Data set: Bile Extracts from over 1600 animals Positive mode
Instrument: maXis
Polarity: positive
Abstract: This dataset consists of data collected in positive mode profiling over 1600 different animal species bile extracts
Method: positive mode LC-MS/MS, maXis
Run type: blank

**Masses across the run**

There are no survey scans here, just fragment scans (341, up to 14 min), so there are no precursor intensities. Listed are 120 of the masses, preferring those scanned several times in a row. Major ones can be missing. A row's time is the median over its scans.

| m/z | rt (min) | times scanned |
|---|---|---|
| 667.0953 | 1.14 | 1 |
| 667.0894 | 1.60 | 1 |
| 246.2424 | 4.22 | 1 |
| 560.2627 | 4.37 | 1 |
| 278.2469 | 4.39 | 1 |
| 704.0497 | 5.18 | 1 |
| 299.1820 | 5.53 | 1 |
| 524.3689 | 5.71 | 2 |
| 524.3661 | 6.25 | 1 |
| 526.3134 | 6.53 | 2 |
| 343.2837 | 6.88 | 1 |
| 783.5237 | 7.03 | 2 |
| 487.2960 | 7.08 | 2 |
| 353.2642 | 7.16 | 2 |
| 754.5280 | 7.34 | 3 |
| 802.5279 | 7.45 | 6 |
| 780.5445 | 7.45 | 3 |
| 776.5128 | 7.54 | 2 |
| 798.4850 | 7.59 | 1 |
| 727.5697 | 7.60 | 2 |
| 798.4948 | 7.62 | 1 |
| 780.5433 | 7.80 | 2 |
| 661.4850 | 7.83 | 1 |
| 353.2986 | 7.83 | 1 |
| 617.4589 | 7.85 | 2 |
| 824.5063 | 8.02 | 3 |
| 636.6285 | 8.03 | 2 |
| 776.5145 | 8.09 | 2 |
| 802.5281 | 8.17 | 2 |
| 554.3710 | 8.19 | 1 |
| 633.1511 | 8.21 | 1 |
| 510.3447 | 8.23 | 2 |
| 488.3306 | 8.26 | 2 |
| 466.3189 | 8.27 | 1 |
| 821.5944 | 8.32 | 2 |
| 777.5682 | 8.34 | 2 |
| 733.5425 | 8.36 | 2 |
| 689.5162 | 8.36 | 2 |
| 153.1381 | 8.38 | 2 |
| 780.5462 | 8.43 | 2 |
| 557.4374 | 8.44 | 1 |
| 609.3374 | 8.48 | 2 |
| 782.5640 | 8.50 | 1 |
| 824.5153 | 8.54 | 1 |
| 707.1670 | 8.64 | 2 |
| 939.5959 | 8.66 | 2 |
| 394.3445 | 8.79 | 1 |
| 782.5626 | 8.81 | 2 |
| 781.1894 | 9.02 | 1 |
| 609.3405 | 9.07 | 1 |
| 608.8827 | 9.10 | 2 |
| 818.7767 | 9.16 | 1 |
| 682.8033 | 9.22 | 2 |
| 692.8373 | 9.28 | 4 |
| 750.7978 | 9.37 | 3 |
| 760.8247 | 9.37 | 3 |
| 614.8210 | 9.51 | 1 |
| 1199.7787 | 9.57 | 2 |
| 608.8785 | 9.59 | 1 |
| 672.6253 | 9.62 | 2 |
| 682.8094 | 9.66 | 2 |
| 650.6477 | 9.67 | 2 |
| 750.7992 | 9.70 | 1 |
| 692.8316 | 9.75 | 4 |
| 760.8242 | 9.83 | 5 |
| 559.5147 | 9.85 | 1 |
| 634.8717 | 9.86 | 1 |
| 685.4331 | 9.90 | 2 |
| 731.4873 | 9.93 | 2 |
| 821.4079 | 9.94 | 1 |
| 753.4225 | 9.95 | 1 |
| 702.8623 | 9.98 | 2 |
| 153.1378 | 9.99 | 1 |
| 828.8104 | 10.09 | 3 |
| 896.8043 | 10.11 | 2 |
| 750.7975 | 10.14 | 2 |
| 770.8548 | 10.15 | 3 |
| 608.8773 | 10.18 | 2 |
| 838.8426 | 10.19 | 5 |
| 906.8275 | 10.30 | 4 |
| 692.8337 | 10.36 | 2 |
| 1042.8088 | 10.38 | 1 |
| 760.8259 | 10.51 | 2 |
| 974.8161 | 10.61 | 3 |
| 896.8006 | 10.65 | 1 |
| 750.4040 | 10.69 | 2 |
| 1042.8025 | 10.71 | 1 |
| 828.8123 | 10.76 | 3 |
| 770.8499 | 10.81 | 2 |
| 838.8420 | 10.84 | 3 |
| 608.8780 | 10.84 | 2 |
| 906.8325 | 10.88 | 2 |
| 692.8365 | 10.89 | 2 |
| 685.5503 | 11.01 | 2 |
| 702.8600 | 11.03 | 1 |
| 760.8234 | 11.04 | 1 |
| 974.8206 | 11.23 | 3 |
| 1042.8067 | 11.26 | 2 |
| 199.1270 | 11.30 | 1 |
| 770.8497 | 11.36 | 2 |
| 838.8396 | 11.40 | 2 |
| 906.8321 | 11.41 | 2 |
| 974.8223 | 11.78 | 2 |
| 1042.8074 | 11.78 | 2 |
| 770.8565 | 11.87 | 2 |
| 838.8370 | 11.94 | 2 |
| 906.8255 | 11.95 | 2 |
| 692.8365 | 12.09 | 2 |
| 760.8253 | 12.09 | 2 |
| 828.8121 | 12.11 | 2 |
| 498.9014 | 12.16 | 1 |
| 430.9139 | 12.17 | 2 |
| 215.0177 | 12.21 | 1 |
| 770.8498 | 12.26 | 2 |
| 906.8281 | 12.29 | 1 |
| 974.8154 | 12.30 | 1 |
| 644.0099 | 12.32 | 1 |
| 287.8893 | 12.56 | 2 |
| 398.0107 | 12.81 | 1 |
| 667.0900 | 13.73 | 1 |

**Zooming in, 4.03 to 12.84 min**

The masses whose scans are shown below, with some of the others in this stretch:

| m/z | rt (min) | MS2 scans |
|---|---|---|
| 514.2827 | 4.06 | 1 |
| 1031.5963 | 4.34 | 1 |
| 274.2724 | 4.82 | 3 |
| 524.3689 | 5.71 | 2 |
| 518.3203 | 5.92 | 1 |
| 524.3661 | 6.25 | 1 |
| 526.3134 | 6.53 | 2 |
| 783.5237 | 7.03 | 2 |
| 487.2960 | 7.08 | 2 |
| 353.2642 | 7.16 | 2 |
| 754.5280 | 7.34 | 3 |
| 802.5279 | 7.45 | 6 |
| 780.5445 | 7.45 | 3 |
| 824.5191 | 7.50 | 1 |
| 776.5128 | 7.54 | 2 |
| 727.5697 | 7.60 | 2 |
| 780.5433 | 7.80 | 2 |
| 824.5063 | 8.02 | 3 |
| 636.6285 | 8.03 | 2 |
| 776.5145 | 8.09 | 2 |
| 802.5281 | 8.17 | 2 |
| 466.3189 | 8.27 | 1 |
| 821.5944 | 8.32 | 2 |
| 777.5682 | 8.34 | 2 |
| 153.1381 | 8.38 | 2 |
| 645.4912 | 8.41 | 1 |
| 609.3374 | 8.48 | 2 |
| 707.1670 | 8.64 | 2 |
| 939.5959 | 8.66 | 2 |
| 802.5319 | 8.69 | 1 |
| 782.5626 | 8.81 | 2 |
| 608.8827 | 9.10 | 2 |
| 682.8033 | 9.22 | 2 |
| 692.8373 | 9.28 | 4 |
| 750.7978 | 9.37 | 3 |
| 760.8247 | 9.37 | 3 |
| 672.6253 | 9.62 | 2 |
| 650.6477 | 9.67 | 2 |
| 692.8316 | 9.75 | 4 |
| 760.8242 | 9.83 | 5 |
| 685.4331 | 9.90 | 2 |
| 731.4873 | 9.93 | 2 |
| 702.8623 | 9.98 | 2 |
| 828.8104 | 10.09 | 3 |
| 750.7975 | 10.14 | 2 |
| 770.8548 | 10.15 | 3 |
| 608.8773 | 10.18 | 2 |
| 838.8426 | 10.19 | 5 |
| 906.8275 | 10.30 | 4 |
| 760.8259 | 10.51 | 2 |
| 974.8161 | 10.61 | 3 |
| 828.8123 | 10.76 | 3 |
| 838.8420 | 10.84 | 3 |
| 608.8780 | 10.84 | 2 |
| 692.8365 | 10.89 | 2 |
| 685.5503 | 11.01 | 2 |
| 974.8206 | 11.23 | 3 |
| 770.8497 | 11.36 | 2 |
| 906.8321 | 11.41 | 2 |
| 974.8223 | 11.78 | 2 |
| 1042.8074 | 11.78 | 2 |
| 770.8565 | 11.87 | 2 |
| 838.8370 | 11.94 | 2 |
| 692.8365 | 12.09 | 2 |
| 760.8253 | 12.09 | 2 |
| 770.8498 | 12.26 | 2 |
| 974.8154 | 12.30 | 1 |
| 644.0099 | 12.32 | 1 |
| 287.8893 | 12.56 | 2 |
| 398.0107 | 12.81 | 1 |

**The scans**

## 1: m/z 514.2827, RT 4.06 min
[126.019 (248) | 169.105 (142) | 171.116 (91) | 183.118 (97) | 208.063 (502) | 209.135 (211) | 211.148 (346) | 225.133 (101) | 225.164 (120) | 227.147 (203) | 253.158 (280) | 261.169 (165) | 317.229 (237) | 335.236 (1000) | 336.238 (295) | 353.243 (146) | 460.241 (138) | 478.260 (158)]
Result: Assigned product ions: 335.236 C24H31O+, 211.148 C16H19+, 208.063 C7H14NO4S+. Composition C26H44NO7S+; not identified further. Confidence 1.00. Class: Steroids and steroid derivatives.

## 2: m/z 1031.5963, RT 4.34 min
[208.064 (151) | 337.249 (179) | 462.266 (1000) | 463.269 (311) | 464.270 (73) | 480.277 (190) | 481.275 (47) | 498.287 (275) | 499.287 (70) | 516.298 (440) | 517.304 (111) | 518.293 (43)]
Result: Composition C52H91N2O14S2+; not identified further. Confidence 1.00. Class: Steroids and steroid derivatives.

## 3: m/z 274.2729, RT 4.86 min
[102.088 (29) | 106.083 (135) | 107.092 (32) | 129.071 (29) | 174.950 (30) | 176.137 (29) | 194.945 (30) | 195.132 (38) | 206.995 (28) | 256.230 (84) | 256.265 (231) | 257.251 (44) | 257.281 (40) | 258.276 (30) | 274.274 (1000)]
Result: Composition C16H36NO2+; not identified further.

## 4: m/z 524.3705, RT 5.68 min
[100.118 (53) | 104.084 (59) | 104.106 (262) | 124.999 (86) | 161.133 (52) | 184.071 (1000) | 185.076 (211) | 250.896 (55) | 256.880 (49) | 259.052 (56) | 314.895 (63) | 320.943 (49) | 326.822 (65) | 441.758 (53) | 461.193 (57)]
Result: Assigned ions: 184.071 C5H15NO4P+, 104.106 C5H14NO+. [M+H]+ of LPC 18:0, C26H54NO7P (rule-based lipid annotation). Branching and the place of the chain on the backbone are not determined.

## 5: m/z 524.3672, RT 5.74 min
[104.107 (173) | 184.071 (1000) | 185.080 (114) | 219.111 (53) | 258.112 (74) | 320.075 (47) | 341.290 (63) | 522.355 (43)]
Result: Fragments: 185.080 C9H13O4+, 184.071 C5H15NO4P+, 104.107 C5H14NO+. Fragments are those of a lysophosphatidylcholine. Mass fits LPC 18:0, C26H54NO7P, as [M+H]+.

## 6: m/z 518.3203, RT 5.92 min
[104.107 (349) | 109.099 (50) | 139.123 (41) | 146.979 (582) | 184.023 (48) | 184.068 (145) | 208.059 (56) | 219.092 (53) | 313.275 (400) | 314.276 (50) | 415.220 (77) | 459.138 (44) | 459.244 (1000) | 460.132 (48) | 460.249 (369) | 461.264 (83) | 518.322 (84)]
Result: Fragments: 459.244 C21H41NaO7P+, 415.220 C19H37NaO6P+, 313.275 C19H37O3+, 104.107 C5H14NO+. C24H50NO7P, [M+Na]+: LPC 16:0 or an isomer (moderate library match). (lysophosphatidylcholine)

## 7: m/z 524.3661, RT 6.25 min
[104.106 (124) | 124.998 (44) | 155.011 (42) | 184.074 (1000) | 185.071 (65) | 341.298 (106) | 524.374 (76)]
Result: Composition C26H55NO7P+; not identified further. Confidence 1.00. Class: Glycerophospholipids.

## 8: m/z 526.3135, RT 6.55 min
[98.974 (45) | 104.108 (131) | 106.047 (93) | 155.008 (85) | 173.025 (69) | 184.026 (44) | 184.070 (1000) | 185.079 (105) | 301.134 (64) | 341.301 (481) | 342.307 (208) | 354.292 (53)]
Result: Fragment formulas: 341.301 C21H41O3+, 185.079 C9H13O4+, 104.108 C5H14NO+. Composition C24H49NO9P+; not identified further.

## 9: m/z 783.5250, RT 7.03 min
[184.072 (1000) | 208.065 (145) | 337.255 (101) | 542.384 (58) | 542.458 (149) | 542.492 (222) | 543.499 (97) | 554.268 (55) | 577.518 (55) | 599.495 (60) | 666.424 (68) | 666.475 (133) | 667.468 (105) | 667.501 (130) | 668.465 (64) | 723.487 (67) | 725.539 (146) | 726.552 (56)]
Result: Fragment formulas: 666.424 C40H61NO5P+, 542.492 C36H64NO2+, 542.458 C35H60NO3+, 184.072 C5H15NO4P+. A weak lead: PC 34:6;O, C42H72NO9P, [M+NH4]+. Confidence 0.59.

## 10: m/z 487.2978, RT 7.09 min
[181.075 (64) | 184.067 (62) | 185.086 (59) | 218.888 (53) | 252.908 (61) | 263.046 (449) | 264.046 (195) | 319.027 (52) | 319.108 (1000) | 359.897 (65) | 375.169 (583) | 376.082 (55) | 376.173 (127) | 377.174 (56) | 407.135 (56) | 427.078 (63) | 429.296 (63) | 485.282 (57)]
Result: Tentatively CC(C)(C)c1cc2c(c(C(C)(C)C)c1)OP(=O)(O)Oc1c(cc(C(C)(C)C)cc1C(C)(C)C)C2 (C29H43O4P, [M+H]+). This scan alone may not settle the call. Confidence 0.53.
Possible structures for C29H43O4P [M+H]+ (probability):
CC(C)(C)c1cc2c(c(C(C)(C)C)c1)OP(=O)(O)Oc1c(cc(C(C)(C)C)cc1C(C)(C)C)C2 (0.53)
something else (0.47)

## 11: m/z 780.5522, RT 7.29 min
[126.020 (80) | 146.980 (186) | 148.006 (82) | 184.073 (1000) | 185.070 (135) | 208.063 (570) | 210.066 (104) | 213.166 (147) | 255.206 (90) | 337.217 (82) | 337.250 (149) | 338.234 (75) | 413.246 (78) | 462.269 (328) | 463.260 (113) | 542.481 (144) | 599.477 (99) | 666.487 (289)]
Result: Peaks explained: 463.260 C26H40O5P+, 338.234 C19H32NO4+, 337.217 C23H29O2+, 184.073 C5H15NO4P+, 126.020 C5H4NO3+. C44H79NO8P+; most likely C44H78NO8P as [M+H]+. No structure assigned. Confidence 0.76. Class: Glycerophospholipids.

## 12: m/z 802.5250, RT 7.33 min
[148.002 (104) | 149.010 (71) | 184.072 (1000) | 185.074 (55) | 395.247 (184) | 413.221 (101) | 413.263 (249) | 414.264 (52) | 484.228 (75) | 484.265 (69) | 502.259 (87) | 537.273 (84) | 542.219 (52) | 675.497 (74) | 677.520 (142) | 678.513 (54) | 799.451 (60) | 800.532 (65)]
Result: Appears at about the same time as scan 11, and together they fit one molecule, C44H78NO8P, as [M+H]+ there and [M+Na]+ here. That would make the ion C44H78NNaO8P+.

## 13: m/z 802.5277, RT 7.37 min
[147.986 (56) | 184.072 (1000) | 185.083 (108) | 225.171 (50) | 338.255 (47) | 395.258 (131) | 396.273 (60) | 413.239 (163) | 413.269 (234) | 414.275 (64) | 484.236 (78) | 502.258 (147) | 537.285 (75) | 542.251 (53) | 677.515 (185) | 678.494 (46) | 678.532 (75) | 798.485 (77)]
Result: Appears at about the same time as scan 11, and together they fit one molecule, C44H78NO8P, as [M+H]+ there and [M+Na]+ here. The ion is then C44H78NNaO8P+.

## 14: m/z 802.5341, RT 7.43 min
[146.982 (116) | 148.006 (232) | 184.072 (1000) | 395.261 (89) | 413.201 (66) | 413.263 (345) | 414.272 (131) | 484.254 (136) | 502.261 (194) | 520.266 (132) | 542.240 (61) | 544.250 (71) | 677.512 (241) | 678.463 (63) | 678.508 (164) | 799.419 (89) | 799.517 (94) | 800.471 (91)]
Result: Elutes with scan 11, and the two masses fit one molecule, C44H78NO8P, as [M+H]+ there and [M+Na]+ here. Going by this scan only: Tentative composition C46H77NO8P+. Confidence 0.76.

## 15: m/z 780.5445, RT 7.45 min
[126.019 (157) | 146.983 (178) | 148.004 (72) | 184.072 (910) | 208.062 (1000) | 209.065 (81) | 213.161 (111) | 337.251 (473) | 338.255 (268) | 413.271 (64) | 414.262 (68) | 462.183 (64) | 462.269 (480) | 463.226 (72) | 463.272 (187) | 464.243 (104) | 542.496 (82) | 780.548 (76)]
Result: C44H79NO8P+; most likely C44H78NO8P as [M+H]+. No structure assigned. Confidence 0.74. Class: Glycerophospholipids. This scan alone may not settle the call.

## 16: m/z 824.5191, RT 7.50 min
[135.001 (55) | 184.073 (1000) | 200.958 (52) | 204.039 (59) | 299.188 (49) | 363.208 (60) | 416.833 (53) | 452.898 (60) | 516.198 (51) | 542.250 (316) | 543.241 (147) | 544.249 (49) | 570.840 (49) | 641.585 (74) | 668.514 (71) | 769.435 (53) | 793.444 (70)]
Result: Assigned product ions: 544.249 C29H39NO7P+, 184.073 C5H15NO4P+. phosphatidylcholine; PC 40:11; C48H74NO8P; [M+H]+.

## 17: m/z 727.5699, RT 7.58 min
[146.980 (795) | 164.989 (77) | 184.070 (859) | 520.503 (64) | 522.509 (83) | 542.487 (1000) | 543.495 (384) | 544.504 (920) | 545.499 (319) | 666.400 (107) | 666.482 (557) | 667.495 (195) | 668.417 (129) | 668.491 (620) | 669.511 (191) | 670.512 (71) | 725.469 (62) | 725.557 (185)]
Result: C39H81N2NaO6P+; most likely C39H81N2O6P as [M+Na]+. No structure assigned. Confidence 0.88.

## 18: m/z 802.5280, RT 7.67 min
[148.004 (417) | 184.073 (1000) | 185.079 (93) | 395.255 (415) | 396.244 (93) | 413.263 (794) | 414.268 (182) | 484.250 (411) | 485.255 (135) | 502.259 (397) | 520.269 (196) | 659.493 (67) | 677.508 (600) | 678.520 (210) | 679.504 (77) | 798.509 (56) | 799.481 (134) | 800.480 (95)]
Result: This mass peaks at the same time as that of scan 11, and the two masses fit one molecule, C44H78NO8P, as [M+H]+ there and [M+Na]+ here. The ion is then C44H78NNaO8P+.

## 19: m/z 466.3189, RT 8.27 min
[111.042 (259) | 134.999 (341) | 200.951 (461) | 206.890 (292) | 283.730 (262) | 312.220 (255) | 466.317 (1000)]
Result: Tentative composition C26H44NO6+. Another ion of the same compound would help confirm this. Some main peaks are unassigned, so the spectrum may be mixed.

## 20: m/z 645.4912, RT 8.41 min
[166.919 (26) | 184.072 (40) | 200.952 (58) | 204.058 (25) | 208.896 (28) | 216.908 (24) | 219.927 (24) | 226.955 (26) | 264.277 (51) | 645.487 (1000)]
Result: Fragments are those of a sphingomyelin. Mass fits SM 30:2;O2, C35H69N2O6P, as [M+H]+.

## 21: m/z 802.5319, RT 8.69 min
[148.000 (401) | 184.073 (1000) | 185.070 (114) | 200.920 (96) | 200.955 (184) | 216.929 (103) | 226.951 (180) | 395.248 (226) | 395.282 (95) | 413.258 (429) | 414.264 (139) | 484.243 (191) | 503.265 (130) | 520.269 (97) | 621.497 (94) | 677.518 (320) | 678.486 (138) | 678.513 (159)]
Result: Likely the lipid PC 38:8 (C46H76NO8P, [M+H]+). This scan alone may not settle the call. Confidence 0.84.

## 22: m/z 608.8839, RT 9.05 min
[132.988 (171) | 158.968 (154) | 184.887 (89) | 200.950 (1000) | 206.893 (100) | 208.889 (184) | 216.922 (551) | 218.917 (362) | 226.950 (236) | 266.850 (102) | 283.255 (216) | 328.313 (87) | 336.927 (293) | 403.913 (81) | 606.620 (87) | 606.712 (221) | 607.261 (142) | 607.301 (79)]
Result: Likely inorganic or metal-containing ion. This scan alone may not settle the call. Confidence 0.77.

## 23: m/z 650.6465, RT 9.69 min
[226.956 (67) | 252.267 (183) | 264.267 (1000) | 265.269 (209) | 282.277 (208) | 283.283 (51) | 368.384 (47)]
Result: Assigned ions: 282.277 C18H36NO+, 264.267 C18H34N+, 252.267 C17H34N+. The fragments point to ceramide: Cer 18:1;O2/24:0, C42H83NO3, [M+H]+.

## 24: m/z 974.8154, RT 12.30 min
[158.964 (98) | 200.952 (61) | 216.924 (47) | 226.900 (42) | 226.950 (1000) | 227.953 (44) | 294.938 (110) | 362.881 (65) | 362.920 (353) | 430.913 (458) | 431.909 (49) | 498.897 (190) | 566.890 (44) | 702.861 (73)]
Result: Likely salt cluster ion. Confidence 0.65.

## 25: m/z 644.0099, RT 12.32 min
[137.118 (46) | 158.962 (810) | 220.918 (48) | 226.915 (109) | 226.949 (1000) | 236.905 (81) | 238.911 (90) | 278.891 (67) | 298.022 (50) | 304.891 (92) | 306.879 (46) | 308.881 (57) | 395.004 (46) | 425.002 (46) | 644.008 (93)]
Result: Likely inorganic or metal-containing ion. Confidence 0.80.

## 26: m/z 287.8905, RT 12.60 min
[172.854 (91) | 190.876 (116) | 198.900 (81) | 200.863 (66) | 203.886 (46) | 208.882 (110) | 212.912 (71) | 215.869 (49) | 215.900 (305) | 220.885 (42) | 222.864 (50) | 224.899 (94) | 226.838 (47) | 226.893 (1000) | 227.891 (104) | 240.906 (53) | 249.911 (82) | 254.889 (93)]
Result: Likely inorganic or metal-containing ion. Confidence 0.80.

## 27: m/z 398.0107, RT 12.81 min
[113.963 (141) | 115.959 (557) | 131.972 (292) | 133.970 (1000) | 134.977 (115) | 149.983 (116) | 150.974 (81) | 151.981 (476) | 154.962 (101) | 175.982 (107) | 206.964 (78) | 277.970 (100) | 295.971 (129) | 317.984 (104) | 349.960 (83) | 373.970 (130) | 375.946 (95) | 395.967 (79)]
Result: Likely inorganic or metal-containing ion. Confidence 0.80.

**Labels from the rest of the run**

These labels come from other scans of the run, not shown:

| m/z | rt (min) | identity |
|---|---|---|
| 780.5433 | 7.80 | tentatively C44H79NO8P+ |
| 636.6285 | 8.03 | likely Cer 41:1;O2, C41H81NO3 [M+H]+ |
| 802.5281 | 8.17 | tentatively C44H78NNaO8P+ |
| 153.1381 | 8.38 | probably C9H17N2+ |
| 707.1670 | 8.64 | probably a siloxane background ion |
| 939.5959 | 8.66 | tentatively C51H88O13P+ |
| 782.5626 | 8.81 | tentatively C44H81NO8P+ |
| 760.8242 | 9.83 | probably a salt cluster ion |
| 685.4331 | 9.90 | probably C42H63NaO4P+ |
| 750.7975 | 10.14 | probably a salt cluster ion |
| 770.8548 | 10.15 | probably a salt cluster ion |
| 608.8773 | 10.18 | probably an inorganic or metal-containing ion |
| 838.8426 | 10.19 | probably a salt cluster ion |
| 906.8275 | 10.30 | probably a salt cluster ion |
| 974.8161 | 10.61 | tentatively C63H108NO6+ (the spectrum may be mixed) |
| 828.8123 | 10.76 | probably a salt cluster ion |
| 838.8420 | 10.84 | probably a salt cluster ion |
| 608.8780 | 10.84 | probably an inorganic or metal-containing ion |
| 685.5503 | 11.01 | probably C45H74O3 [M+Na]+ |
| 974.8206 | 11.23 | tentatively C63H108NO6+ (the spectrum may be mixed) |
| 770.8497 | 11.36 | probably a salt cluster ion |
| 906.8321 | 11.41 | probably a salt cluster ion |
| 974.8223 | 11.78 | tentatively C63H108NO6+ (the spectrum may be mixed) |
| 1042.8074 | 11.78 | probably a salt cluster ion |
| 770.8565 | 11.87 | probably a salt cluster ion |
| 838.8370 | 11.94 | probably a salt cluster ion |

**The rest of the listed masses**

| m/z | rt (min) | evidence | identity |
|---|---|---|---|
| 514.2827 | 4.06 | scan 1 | C26H44NO7S+ |
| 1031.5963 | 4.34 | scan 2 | C52H91N2O14S2+ |
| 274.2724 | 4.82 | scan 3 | probably C16H36NO2+ |
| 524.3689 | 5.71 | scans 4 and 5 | LPC 18:0, C26H54NO7P [M+H]+ |
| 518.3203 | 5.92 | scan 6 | tentatively LPC 16:0 or an isomer, C24H50NO7P [M+Na]+ |
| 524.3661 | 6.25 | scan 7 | C26H55NO7P+ |
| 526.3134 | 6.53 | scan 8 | probably C24H49NO9P+ |
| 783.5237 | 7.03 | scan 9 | tentatively PC 34:6;O, C42H72NO9P [M+NH4]+ |
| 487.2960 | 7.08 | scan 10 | tentatively CC(C)(C)c1cc2c(c(C(C)(C)C)c1)OP(=O)(O)Oc1c(cc(C(C)(C)C)cc1C(C)(C)C)C2, C29H43O4P [M+H]+, usually a lab contaminant |
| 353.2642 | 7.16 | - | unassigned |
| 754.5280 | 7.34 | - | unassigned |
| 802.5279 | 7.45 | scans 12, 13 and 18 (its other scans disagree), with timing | probably [M+Na]+ of the molecule that gives 780.5445 (C44H78NO8P) |
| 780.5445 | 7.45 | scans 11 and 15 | probably C44H78NO8P [M+H]+ |
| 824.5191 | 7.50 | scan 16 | PC 40:11, C48H74NO8P [M+H]+ |
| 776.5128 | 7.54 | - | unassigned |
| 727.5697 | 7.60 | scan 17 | probably C39H81N2O6P [M+Na]+ |
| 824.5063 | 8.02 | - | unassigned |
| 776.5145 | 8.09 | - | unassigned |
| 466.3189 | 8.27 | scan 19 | tentatively C26H44NO6+ (the spectrum may be mixed), in a PEG-type series, so probably a contaminant |
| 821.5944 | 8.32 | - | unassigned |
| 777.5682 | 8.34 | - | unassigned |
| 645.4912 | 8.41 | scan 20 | SM 30:2;O2, C35H69N2O6P [M+H]+ |
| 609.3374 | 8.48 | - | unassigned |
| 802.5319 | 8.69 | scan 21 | likely PC 38:8, C46H76NO8P [M+H]+ |
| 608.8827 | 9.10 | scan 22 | probably an inorganic or metal-containing ion |
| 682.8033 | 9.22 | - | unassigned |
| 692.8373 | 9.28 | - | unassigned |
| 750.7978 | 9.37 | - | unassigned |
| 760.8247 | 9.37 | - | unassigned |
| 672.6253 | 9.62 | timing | probably [M+Na]+ of the molecule that gives 650.6477 (Cer 18:1;O2/24:0) |
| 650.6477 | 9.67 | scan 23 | Cer 18:1;O2/24:0, C42H83NO3 [M+H]+ |
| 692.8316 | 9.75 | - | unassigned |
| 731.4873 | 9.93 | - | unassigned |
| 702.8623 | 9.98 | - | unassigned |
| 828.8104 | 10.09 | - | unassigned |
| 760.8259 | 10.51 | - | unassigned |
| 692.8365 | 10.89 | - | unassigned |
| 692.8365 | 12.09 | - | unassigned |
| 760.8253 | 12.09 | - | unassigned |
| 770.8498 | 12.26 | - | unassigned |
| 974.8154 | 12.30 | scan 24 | probably a salt cluster ion |
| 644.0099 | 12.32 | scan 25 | probably an inorganic or metal-containing ion |
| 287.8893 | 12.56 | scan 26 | probably an inorganic or metal-containing ion |
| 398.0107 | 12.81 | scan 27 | probably an inorganic or metal-containing ion |

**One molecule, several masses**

- At 7.45 min, 2 masses probably come from one molecule, C44H78NO8P: 780.5445 [M+H]+ and 802.5279 [M+Na]+.
- At 9.67 min, 2 masses probably come from one molecule, Cer 18:1;O2/24:0 (C42H83NO3): 650.6477 [M+H]+ and 672.6253 [M+Na]+.